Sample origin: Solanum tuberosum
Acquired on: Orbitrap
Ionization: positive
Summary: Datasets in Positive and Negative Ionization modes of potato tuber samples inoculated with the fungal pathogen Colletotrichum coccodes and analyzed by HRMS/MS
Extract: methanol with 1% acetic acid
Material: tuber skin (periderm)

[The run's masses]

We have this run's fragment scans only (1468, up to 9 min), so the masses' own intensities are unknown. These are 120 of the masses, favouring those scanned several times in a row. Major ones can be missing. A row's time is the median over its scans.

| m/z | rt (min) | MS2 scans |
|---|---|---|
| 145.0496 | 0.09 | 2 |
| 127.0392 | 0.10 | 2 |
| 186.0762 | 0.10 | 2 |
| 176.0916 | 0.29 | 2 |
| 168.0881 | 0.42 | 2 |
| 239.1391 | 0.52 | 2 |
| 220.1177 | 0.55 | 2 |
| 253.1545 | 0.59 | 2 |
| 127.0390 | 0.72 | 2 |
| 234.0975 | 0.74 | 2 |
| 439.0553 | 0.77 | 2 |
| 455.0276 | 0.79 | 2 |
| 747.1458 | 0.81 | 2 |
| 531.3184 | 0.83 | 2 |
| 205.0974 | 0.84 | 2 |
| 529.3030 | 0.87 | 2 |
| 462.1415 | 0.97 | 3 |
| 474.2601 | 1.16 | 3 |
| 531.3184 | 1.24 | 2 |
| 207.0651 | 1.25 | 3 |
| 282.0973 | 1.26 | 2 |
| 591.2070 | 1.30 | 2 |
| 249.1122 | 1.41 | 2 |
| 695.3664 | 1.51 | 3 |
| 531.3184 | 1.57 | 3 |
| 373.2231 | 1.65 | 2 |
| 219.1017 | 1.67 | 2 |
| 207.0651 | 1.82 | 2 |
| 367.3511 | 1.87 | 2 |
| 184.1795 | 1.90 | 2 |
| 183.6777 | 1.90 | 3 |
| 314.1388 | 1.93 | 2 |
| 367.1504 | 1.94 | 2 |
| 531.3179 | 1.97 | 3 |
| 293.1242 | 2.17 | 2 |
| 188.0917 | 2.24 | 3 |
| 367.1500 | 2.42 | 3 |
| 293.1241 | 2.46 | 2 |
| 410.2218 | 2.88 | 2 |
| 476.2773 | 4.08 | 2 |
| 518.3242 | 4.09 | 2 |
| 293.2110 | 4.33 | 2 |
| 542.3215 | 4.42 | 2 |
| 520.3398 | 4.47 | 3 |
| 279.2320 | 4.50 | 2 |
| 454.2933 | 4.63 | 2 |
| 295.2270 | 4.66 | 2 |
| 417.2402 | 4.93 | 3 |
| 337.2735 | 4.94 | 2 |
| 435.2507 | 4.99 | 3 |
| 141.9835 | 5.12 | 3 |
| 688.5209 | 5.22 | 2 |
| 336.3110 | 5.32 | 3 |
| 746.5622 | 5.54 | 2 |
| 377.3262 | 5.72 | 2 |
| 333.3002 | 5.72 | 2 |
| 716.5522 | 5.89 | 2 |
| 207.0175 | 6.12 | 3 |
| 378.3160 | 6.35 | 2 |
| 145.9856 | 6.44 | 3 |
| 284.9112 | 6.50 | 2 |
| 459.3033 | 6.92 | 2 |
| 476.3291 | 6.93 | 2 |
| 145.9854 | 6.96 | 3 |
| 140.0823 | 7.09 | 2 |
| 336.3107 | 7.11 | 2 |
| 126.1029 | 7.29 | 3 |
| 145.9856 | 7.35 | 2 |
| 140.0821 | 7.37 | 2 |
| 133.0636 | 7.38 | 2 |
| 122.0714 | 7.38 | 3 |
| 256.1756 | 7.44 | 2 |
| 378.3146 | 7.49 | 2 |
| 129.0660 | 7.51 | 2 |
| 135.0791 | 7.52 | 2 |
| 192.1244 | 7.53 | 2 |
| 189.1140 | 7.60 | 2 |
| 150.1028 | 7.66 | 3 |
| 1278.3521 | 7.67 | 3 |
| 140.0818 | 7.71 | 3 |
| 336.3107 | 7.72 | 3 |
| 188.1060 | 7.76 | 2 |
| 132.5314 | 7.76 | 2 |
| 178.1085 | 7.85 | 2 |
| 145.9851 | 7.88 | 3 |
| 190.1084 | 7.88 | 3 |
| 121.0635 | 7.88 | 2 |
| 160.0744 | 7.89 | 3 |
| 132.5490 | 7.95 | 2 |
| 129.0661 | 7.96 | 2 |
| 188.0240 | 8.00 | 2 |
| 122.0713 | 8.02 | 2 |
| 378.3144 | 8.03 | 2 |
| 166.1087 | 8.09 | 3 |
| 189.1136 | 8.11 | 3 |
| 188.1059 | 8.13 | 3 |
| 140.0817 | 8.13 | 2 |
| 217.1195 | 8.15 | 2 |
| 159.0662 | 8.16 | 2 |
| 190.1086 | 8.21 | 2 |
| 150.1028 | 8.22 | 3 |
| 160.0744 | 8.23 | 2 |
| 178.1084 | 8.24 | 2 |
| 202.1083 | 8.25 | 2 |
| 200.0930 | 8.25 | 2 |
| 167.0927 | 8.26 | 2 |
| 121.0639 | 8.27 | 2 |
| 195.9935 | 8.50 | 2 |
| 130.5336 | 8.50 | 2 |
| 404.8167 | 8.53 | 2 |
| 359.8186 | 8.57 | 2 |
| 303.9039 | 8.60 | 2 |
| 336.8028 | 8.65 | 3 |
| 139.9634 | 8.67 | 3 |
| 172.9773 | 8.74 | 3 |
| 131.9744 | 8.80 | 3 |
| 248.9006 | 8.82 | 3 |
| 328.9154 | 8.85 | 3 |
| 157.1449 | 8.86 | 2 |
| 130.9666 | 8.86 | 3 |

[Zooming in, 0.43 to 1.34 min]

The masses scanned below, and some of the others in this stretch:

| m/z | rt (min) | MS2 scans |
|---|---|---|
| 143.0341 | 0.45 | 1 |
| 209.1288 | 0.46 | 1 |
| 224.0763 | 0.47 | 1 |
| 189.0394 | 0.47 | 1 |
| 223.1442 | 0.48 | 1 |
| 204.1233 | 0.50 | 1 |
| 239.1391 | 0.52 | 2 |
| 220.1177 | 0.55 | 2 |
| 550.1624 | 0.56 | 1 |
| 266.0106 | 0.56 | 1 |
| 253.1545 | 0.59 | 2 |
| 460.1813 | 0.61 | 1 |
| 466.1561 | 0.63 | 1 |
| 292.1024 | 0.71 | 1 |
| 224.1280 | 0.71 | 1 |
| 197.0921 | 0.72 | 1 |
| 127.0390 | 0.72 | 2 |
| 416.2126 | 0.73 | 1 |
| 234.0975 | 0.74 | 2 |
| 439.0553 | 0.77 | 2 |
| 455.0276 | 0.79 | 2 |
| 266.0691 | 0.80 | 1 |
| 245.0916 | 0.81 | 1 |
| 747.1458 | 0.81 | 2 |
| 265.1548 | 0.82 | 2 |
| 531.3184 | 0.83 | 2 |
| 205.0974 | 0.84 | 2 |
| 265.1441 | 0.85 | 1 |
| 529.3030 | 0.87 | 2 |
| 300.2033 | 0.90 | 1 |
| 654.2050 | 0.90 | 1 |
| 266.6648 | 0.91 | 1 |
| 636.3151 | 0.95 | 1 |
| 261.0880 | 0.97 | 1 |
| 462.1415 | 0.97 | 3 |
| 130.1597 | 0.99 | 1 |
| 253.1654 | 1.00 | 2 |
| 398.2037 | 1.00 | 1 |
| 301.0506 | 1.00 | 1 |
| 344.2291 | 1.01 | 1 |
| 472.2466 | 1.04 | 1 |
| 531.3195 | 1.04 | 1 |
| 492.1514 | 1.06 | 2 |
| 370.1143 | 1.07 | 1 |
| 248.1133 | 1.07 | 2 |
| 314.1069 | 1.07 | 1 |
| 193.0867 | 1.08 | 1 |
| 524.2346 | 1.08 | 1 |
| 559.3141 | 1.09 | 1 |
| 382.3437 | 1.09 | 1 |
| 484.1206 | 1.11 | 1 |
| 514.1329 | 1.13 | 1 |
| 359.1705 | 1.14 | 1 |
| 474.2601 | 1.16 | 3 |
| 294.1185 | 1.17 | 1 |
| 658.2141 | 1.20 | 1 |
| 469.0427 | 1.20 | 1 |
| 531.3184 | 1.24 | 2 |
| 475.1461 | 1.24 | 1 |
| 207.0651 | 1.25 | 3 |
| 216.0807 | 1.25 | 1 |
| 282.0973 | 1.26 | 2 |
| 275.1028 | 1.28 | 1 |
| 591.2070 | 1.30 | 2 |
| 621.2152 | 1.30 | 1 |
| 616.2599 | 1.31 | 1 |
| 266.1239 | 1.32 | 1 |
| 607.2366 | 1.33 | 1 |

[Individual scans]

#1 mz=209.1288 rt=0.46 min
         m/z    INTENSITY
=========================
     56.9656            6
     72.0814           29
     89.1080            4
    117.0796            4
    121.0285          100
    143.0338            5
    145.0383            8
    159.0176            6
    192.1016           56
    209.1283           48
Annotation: The ion is C11H17N2O2+.
Peak formulas, by exact mass: 72.0814 C4H10N+ | 89.1080 C4H13N2+ | 121.0285 C7H5O2+ (loss of C4H12N2) | 192.1016 C11H14NO2+ (loss of NH3) | 209.1283 precursor

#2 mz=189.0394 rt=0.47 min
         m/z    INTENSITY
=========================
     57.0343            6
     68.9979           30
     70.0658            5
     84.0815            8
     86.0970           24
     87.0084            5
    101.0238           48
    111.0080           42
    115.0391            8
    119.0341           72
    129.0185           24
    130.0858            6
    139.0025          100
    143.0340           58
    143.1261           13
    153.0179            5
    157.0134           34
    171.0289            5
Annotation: Best formula C7H8O6 as [M+H]+; not identified further.
Peak formulas, by exact mass: 57.0343 C3H5O+ | 68.9979 C3HO2+ | 87.0084 C3H3O3+ | 101.0238 C4H5O3+ (loss of C3H4O3) | 111.0080 C5H3O3+ (loss of C2H6O3) | 115.0391 C5H7O3+ (loss of C2H2O3) | 119.0341 C4H7O4+ (loss of C3H2O2) | 129.0185 C5H5O4+ (loss of C2H4O2) | 143.0340 C6H7O4+ (loss of CH2O2) | 153.0179 C7H5O4+ (loss of 2 H2O) | 157.0134 C6H5O5+ (loss of CH4O) | 171.0289 C7H7O5+ (loss of H2O)

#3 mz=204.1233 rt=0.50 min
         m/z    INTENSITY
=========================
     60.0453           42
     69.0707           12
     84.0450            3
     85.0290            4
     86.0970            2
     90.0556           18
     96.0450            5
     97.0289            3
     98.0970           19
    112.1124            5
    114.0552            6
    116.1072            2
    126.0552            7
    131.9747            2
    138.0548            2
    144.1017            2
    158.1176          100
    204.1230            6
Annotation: The ion is C9H18NO4+. Likely class: Carboxylic acids and derivatives.
Peak formulas, by exact mass: 60.0453 C2H6NO+ | 69.0707 C5H9+ | 85.0290 C4H5O2+ | 90.0556 C3H8NO2+ | 96.0450 C5H6NO+ | 98.0970 C6H12N+ | 112.1124 C7H14N+ (loss of C2H4O4) | 114.0552 C5H8NO2+ (loss of C4H10O2) | 126.0552 C6H8NO2+ | 158.1176 C8H16NO2+ (loss of CH2O2) | 204.1230 precursor

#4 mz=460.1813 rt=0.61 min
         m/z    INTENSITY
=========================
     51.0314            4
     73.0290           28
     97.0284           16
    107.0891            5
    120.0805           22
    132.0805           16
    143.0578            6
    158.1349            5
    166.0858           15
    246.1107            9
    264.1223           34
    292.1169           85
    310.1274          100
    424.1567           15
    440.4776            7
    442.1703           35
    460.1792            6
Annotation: The ion is C20H30NO11+.
Peak formulas, by exact mass: 73.0290 C3H5O2+ | 97.0284 C5H5O2+ | 120.0805 C8H10N+ | 132.0805 C9H10N+ | 166.0858 C9H12NO2+ | 264.1223 C14H18NO4+ | 310.1274 C15H20NO6+ | 442.1703 C20H28NO10+ (loss of H2O) | 460.1792 precursor

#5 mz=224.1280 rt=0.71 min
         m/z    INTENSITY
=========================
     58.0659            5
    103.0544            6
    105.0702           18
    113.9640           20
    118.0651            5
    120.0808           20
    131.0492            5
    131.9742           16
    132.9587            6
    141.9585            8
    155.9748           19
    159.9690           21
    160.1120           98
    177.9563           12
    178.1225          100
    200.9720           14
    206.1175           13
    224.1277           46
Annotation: C12H17NO3, [M+H]+: c1ccc(CC(NCC(C)O)C(=O)O)cc1 or an isomer (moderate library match).
Peak formulas, by exact mass: 103.0544 C8H7+ | 105.0702 C8H9+ | 118.0651 C8H8N+ | 120.0808 C8H10N+ | 131.0492 C9H7O+ | 160.1120 C11H14N+ (loss of CH2O2 + H2O) | 178.1225 C11H16NO+ (loss of CH2O2) | 206.1175 C12H16NO2+ (loss of H2O) | 224.1277 precursor

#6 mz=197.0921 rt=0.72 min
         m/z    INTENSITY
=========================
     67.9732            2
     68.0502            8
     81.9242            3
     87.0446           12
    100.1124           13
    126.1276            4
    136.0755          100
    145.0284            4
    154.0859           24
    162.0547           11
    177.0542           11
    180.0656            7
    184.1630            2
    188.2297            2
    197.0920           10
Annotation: Likely formula C9H12N2O3 ([M+H]+, ion C9H13N2O3+).
Peak formulas, by exact mass: 68.0502 C4H6N+ | 87.0446 C4H7O2+ | 136.0755 C8H10NO+ (loss of CH3NO2) | 154.0859 C8H12NO2+ (loss of HNCO) | 162.0547 C9H8NO2+ (loss of H2O + NH3) | 180.0656 C9H10NO3+ (loss of NH3) | 197.0920 precursor
Possible structures for C9H12N2O3 [M+H]+ (probability): NC(=O)c1ccn(CCCC(=O)O)c1 (in silico): 10% | NC(=O)c1cccn1CCCC(=O)O (in silico): 4% | other: 86%

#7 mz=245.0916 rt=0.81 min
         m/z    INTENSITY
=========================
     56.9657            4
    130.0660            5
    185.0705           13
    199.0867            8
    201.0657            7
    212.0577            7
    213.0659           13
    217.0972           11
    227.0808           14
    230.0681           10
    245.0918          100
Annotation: The ion is C13H13N2O3+.
Peak formulas, by exact mass: 130.0660 C9H8N+ | 185.0705 C11H9N2O+ (loss of C2H4O2) | 199.0867 C12H11N2O+ (loss of CH2O2) | 201.0657 C11H9N2O2+ (loss of C2H4O) | 212.0577 C12H8N2O2+• | 213.0659 C12H9N2O2+ (loss of CH4O) | 217.0972 C12H13N2O2+ (loss of CO) | 227.0808 C13H11N2O2+ (loss of H2O) | 230.0681 C12H10N2O3+• | 245.0918 precursor
Possible structures for C13H12N2O3 [M+H]+ (probability): COC1=C(C)C(=O)c2c(cc3n2CC2NC32)C1=O: 26% | O=C1C(N2CC2)=CC(=O)c2c1[nH]c1c2CCC1O: 4% | other: 70%

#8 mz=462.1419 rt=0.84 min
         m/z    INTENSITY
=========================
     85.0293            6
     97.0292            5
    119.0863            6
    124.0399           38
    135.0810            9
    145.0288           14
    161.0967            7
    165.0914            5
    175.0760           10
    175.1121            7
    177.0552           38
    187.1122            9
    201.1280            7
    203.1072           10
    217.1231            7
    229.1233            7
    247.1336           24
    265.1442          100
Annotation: Likely formula C22H23NO10 ([M+H]+, ion C22H24NO10+). This scan alone may not settle the call.
Peak formulas, by exact mass: 85.0293 C4H5O2+ | 97.0292 C5H5O2+ | 119.0863 C9H11+ | 124.0399 C6H6NO2+ | 135.0810 C9H11O+ | 145.0288 C9H5O2+ | 161.0967 C11H13O+ | 165.0914 C10H13O2+ | 175.0760 C11H11O2+ | 175.1121 C12H15O+ | 177.0552 C10H9O3+ | 187.1122 C13H15O+ | 201.1280 C14H17O+ | 203.1072 C13H15O2+ | 217.1231 C14H17O2+ | 229.1233 C15H17O2+ | 247.1336 C15H19O3+
Possible structures for C22H23NO10 [M+H]+ (probability): COc1cc(C=CC(=O)OCC2OC(OC(=O)c3cccnc3)C(O)C(O)C2O)ccc1O (in silico): 8% | COc1cc(C=CC(=O)OCC2OC([n+]3cccc(C(=O)[O-])c3)C(O)C(O)C2O)ccc1O (in silico): 4% | other: 88%

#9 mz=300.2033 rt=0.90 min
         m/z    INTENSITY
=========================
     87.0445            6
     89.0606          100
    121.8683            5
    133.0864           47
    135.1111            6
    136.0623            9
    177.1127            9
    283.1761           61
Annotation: [M+NH4]+ of C12H26O7: Hexaethylene glycol, OCCOCCOCCOCCOCCOCCO. Likely class: Organooxygen compounds.
Peak formulas, by exact mass: 87.0445 C4H7O2+ | 89.0606 C4H9O2+ | 133.0864 C6H13O3+ | 283.1761 C12H27O7+ (loss of NH3)
Possible structures for C12H26O7 [M+NH4]+ (probability): Hexaethylene glycol, OCCOCCOCCOCCOCCOCCO: 93% | other: 7%

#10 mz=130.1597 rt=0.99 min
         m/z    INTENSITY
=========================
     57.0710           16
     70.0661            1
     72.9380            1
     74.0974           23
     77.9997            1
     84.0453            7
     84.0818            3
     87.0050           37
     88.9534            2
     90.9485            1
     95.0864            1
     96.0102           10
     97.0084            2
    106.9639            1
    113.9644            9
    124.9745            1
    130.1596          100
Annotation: Best ion formula, uncertain: C8H20N+.

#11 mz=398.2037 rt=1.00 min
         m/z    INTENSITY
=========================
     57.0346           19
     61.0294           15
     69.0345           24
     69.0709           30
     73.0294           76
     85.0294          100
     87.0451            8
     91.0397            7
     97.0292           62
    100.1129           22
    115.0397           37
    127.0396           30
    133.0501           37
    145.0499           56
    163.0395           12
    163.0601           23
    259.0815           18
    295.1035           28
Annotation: The ion is C16H32NO10+.
Peak formulas, by exact mass: 57.0346 C3H5O+ | 61.0294 C2H5O2+ | 69.0345 C4H5O+ | 69.0709 C5H9+ | 73.0294 C3H5O2+ | 85.0294 C4H5O2+ | 87.0451 C4H7O2+ | 91.0397 C3H7O3+ | 97.0292 C5H5O2+ | 115.0397 C5H7O3+ | 127.0396 C6H7O3+ | 133.0501 C5H9O4+ | 145.0499 C6H9O4+ | 163.0395 C9H7O3+ | 163.0601 C6H11O5+ | 295.1035 C11H19O9+

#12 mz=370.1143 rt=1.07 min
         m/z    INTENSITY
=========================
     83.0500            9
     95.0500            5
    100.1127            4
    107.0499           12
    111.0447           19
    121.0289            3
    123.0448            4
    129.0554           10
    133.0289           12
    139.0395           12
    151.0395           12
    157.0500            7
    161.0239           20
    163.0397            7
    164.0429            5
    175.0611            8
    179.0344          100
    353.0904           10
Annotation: Likely formula C16H16O9 ([M+NH4]+, ion C16H20NO9+).
Peak formulas, by exact mass: 83.0500 C5H7O+ | 95.0500 C6H7O+ | 107.0499 C7H7O+ | 111.0447 C6H7O2+ | 129.0554 C6H9O3+ | 133.0289 C8H5O2+ | 139.0395 C7H7O3+ | 151.0395 C8H7O3+ | 157.0500 C7H9O4+ | 161.0239 C9H5O3+ | 163.0397 C9H7O3+ | 175.0611 C7H11O5+ | 179.0344 C9H7O4+
Possible structures for C16H16O9 [M+NH4]+ (probability): Chlorogenoquinone (Not validated), O=C(C=CC1=CC(=O)C(=O)C=C1)OC1CC(O)(C(=O)O)CC(O)C1O: 18% | other: 82%

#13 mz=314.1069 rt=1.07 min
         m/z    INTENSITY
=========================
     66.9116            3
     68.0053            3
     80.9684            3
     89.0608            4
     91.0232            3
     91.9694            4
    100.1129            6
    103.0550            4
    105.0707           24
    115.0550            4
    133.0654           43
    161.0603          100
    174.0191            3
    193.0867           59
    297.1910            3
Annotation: The ion is C14H20NO5S+.
Peak formulas, by exact mass: 100.1129 C6H14N+ | 103.0550 C8H7+ | 105.0707 C8H9+ | 133.0654 C9H9O+ | 161.0603 C10H9O2+ | 193.0867 C11H13O3+

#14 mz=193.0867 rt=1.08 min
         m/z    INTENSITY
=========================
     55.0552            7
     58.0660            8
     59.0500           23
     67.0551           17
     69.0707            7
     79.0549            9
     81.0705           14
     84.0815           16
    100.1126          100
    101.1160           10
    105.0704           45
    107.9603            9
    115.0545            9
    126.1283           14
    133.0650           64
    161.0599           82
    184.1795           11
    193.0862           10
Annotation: Precursor loses CH4O to 161.0599, C2H4O2 to 133.0650. By mass alone: 126.1283 C8H16N+, 115.0545 C9H7+, 105.0704 C8H9+, 84.0815 C5H10N+, 81.0705 C6H9+, 79.0549 C6H7+, 69.0707 C5H9+, 67.0551 C5H7+, 59.0500 C3H7O+, 58.0660 C3H8N+, 55.0552 C4H7+. Commonly read as 84.0815 (lysine or pipecolate immonium), though other structures fit.

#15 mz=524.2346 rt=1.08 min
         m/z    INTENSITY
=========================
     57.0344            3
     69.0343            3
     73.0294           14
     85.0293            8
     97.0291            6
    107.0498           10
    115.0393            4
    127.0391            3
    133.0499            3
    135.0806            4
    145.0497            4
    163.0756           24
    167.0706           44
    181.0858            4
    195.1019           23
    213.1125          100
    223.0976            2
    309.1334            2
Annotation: Likely formula C22H34O13 ([M+NH4]+, ion C22H38NO13+).
Peak formulas, by exact mass: 73.0294 C3H5O2+ | 85.0293 C4H5O2+ | 97.0291 C5H5O2+ | 107.0498 C7H7O+ | 135.0806 C9H11O+ | 163.0756 C10H11O2+ | 167.0706 C9H11O3+ | 181.0858 C10H13O3+ | 195.1019 C11H15O3+ | 213.1125 C11H17O4+
Possible structures for C22H34O13 [M+NH4]+ (probability): COc1cc(CCCO)cc(OC)c1OC1OC(COC2OCC(O)C(O)C2O)C(O)C(O)C1O (in silico): 14% | other: 86%

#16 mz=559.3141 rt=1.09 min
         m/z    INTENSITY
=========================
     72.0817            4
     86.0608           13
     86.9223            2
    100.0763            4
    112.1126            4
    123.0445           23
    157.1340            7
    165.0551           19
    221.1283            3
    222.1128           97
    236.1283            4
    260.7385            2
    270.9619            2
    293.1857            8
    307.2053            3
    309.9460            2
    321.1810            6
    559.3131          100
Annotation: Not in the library, but it fragments like Kukoamine B (NCCCN(CCCCNCCCNC(=O)CCc1ccc(O)c(O)c1)C(=O)CCc1ccc(O)c(O)c1) offset by +27.9949 = +CO. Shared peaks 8, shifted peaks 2. That gives C29H42N4O7 ([M+H]+). Treat the relationship as a lead only.
Peak formulas, by exact mass: 72.0817 C4H10N+ | 86.0608 C4H8NO+ | 100.0763 C5H10NO+ | 112.1126 C7H14N+ | 123.0445 C7H7O2+ | 157.1340 C8H17N2O+ | 165.0551 C9H9O3+ | 221.1283 C12H17N2O2+ | 222.1128 C12H16NO3+ | 293.1857 C16H25N2O3+ | 321.1810 C17H25N2O4+ | 559.3131 precursor

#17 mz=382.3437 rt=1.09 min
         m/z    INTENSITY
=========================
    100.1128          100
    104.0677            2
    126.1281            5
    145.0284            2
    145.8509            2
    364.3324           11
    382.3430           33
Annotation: Likely formula C22H43N3O2 ([M+H]+, ion C22H44N3O2+).
Peak formulas, by exact mass: 100.1128 C6H14N+ | 126.1281 C8H16N+ | 364.3324 C22H42N3O+ (loss of H2O) | 382.3430 precursor

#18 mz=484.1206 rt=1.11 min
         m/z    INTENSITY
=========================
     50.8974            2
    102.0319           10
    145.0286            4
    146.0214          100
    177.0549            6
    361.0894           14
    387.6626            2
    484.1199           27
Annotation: Likely formula C22H23NO10 ([M+Na]+, ion C22H23NNaO10+).
Peak formulas, by exact mass: 102.0319 C5H5NNa+ | 146.0214 C6H5NNaO2+ | 177.0549 C10H9O3+ | 361.0894 C16H18NaO8+ | 484.1199 precursor

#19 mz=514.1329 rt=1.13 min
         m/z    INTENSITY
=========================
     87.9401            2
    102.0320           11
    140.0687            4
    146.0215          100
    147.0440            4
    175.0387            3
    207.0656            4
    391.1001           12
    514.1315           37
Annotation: Likely formula C23H25NO11 ([M+Na]+, ion C23H25NNaO11+). Another ion of the same compound would help confirm this.
Peak formulas, by exact mass: 102.0320 C5H5NNa+ | 146.0215 C6H5NNaO2+ | 391.1001 C17H20NaO9+ | 514.1315 precursor

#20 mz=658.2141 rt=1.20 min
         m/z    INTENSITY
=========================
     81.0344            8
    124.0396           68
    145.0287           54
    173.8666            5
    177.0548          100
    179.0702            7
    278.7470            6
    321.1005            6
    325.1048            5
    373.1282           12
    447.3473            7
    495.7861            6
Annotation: The ion is C32H36NO14+.
Peak formulas, by exact mass: 81.0344 C5H5O+ | 124.0396 C6H6NO2+ | 145.0287 C9H5O2+ | 177.0548 C10H9O3+ | 179.0702 C10H11O3+ | 373.1282 C20H21O7+

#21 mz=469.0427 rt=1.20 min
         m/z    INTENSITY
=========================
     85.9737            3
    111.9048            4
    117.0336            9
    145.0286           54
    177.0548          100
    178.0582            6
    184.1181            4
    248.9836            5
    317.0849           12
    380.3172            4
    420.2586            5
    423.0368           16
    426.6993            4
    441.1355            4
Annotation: Precursor loses CH2O2 to 423.0368. Ranked ion formulas (unconfirmed): C18H14N4NaO8S+ 0.14; C19H22BrN2O5S+ 0.14.

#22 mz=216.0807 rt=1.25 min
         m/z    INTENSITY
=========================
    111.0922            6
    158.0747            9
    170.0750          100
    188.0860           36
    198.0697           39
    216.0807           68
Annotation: Likely formula C8H13N3O2S ([M+H]+, ion C8H14N3O2S+).
Peak formulas, by exact mass: 111.0922 C6H11N2+ | 158.0747 C6H12N3S+ (loss of C2H2O2) | 170.0750 C7H12N3S+ (loss of CH2O2) | 188.0860 C7H14N3OS+ (loss of CO) | 198.0697 C8H12N3OS+ (loss of H2O) | 216.0807 precursor
Possible structures for C8H13N3O2S [M+H]+ (probability): 2-[(5-tert-butyl-1H-1,2,4-triazol-3-yl)sulfanyl]acetic acid, CC(C)(C)c1nc(SCC(=O)O)n[nH]1: 45% | 2-[(5-butyl-1H-1,2,4-triazol-3-yl)sulfanyl]acetic acid, CCCCc1nc(SCC(=O)O)n[nH]1: 16% | CC(C)Cc1nc(SCC(=O)O)n[nH]1: 12% | other: 27%

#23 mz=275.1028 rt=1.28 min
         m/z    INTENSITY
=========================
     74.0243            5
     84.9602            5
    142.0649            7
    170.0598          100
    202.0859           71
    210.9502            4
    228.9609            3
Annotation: Likely formula C14H14N2O4 ([M+H]+, ion C14H15N2O4+).
Peak formulas, by exact mass: 74.0243 C2H4NO2+ | 142.0649 C10H8N+ | 170.0598 C11H8NO+ | 202.0859 C12H12NO2+ (loss of C2H3NO2)
Possible structures for C14H14N2O4 [M+H]+ (probability): COC(=O)C1NC(C(=O)O)Cc2c1[nH]c1ccccc21 (in silico): 19% | other: 81%

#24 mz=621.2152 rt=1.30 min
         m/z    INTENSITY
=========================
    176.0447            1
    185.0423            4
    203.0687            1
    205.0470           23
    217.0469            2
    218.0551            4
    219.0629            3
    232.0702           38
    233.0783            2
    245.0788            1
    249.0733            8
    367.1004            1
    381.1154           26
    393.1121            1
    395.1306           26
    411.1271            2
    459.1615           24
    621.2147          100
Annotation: Likely formula C28H38O14 ([M+Na]+, ion C28H38NaO14+).
Peak formulas, by exact mass: 185.0423 C6H10NaO5+ | 205.0470 C9H10NaO4+ | 217.0469 C10H10NaO4+ | 219.0629 C10H12NaO4+ | 232.0702 C11H13NaO4+• | 233.0783 C11H14NaO4+ | 249.0733 C11H14NaO5+ | 381.1154 C16H22NaO9+ | 395.1306 C17H24NaO9+ | 411.1271 C17H24NaO10+ | 459.1615 C22H28NaO9+ | 621.2147 precursor
Possible structures for C28H38O14 [M+Na]+ (probability): COc1cc(C=CCO)cc(OC)c1OC(CO)C(O)c1cc(OC)c(OC2OC(CO)C(O)C(O)C2O)c(OC)c1: 44% | COc1cc(C(O)C(COC2OC(CO)C(O)C(O)C2O)Oc2c(OC)cc(CC=CO)cc2OC)cc(OC)c1O: 4% | COc1cc(OC(CO)C(O)c2cc(OC)c(OC3OC(CO)C(O)C(O)C3O)c(OC)c2)c(OC)cc1C=CCO: 4% | other: 48%

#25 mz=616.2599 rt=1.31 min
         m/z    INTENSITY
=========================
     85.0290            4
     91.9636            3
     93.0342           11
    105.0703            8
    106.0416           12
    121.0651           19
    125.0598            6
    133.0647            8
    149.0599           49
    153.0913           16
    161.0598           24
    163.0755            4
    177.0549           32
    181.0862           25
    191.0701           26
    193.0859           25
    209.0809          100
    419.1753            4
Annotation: Comes out with scan 24, and the two masses fit one molecule, C28H38O14, as [M+Na]+ there and [M+NH4]+ here. Tentatively COc1cc(C=CCO)cc(OC)c1OC(CO)C(O)c1cc(OC)c(OC2OC(CO)C(O)C(O)C2O)c(OC)c1 or a related isomer (C28H38O14, [M+NH4]+).
Peak formulas, by exact mass: 93.0342 C6H5O+ | 105.0703 C8H9+ | 106.0416 C7H6O+• | 121.0651 C8H9O+ | 125.0598 C7H9O2+ | 133.0647 C9H9O+ | 149.0599 C9H9O2+ | 153.0913 C9H13O2+ | 161.0598 C10H9O2+ | 177.0549 C10H9O3+ | 181.0862 C10H13O3+ | 191.0701 C11H11O3+ | 193.0859 C11H13O3+ | 209.0809 C11H13O4+
Possible structures for C28H38O14 [M+NH4]+ (probability): COc1cc(C=CCO)cc(OC)c1OC(CO)C(O)c1cc(OC)c(OC2OC(CO)C(O)C(O)C2O)c(OC)c1: 11% | COc1cc(C(O)C(COC2OC(CO)C(O)C(O)C2O)Oc2c(OC)cc(C=CCO)cc2OC)cc(OC)c1O: 9% | COc1cc(C(O)C(CO)Oc2c(OC)cc(C=CCOC3OC(CO)C(O)C(O)C3O)cc2OC)cc(OC)c1O: 4% | COc1cc(C(O)C(COC2C(O)OC(CO)C(O)C2O)Oc2c(OC)cc(C=CCO)cc2OC)cc(OC)c1O: 3% | other: 73%

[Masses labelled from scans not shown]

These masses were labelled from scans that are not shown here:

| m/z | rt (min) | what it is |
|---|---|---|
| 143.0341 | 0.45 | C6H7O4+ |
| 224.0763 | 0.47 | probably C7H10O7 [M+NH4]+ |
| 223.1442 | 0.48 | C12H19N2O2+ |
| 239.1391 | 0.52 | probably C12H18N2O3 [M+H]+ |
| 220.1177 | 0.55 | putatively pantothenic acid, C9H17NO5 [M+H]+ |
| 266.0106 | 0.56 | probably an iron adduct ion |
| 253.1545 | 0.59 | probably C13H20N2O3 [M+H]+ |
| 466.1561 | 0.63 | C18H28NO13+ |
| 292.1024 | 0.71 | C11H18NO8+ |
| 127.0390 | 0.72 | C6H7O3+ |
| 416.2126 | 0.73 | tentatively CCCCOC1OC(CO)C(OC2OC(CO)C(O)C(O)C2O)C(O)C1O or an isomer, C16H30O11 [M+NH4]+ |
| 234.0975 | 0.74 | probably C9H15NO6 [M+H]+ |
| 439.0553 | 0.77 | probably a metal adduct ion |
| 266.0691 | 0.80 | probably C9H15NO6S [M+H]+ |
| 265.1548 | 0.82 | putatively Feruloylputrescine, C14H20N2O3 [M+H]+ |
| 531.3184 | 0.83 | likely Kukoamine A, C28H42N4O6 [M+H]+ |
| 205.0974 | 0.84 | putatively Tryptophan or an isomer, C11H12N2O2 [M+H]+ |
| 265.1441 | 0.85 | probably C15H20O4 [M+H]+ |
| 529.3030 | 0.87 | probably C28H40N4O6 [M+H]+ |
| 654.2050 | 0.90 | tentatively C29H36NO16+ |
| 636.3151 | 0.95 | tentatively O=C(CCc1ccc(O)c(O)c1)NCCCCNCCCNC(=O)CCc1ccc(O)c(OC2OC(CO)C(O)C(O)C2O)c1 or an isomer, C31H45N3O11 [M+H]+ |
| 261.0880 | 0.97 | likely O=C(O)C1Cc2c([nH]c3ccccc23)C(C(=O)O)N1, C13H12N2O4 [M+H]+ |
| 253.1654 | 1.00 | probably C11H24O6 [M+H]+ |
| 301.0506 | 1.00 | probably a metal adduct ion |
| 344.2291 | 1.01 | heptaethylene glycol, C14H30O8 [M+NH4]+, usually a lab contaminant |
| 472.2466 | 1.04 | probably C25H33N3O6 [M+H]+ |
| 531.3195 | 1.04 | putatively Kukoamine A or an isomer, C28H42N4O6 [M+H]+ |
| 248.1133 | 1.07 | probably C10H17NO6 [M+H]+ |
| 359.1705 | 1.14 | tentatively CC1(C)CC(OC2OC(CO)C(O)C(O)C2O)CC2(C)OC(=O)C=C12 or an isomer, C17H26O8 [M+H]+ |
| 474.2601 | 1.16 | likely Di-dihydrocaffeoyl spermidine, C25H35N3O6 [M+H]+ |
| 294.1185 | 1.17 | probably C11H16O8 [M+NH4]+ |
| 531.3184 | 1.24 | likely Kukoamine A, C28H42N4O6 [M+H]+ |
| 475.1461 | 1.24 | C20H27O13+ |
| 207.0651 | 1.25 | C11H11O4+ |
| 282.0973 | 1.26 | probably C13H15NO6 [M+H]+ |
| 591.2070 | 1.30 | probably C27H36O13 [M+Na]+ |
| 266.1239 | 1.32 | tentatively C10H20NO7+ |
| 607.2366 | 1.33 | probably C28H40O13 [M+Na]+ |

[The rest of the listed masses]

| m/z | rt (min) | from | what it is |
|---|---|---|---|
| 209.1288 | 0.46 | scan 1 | C11H17N2O2+ |
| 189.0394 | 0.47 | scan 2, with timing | probably [M+H-H2O]+ of the molecule that gives 224.0763 (C7H10O7) |
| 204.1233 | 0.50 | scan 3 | C9H18NO4+ |
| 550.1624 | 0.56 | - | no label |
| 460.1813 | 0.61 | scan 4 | C20H30NO11+ |
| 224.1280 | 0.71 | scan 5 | tentatively CC(O)CNC(Cc1ccccc1)C(=O)O or an isomer, C12H17NO3 [M+H]+ |
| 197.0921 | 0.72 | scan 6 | probably C9H12N2O3 [M+H]+ |
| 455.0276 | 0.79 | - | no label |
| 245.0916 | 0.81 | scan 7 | C13H13N2O3+ |
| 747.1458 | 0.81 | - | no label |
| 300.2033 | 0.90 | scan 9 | Hexaethylene glycol, C12H26O7 [M+NH4]+, usually a lab contaminant |
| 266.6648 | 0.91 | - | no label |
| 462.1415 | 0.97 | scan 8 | probably C22H23NO10 [M+H]+ |
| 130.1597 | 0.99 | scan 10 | tentatively C8H20N+ |
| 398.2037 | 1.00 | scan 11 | C16H32NO10+ |
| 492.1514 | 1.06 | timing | probably [M+H]+ of the molecule that gives 514.1329 (C23H25NO11) |
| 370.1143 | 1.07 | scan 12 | probably C16H16O9 [M+NH4]+ |
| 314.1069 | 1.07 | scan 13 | C14H20NO5S+ |
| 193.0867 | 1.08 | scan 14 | no label |
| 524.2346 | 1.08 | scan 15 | probably C22H34O13 [M+NH4]+ |
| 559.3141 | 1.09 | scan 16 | probably C29H42N4O7 [M+H]+ |
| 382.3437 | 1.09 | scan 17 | probably C22H43N3O2 [M+H]+ |
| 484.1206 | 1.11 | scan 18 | probably C22H23NO10 [M+Na]+ |
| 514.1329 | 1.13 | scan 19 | probably C23H25NO11 [M+Na]+ |
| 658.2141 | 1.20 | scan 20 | C32H36NO14+ |
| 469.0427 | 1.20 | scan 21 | no label |
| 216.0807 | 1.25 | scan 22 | probably C8H13N3O2S [M+H]+ |
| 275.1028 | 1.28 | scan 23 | probably C14H14N2O4 [M+H]+ |
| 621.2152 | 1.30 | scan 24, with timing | probably [M+Na]+ of the molecule that gives 616.2599 (C28H38O14) |
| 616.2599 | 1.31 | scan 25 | tentatively COc1cc(C=CCO)cc(OC)c1OC(CO)C(O)c1cc(OC)c(OC2OC(CO)C(O)C(O)C2O)c(OC)c1 or an isomer, C28H38O14 [M+NH4]+ |

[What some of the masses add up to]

- At 0.47 min, 2 masses probably come from one molecule, C7H10O7: 224.0763 [M+NH4]+ and 189.0394 [M+H-H2O]+.
- At 1.13 min, 2 masses probably come from one molecule, C23H25NO11: 514.1329 [M+Na]+ and 492.1514 [M+H]+.
- At 1.31 min, 2 masses probably come from one molecule, tentatively COc1cc(C=CCO)cc(OC)c1OC(CO)C(O)c1cc(OC)c(OC2OC(CO)C(O)C(O)C2O)c(OC)c1 or an isomer (C28H38O14): 616.2599 [M+NH4]+ and 621.2152 [M+Na]+.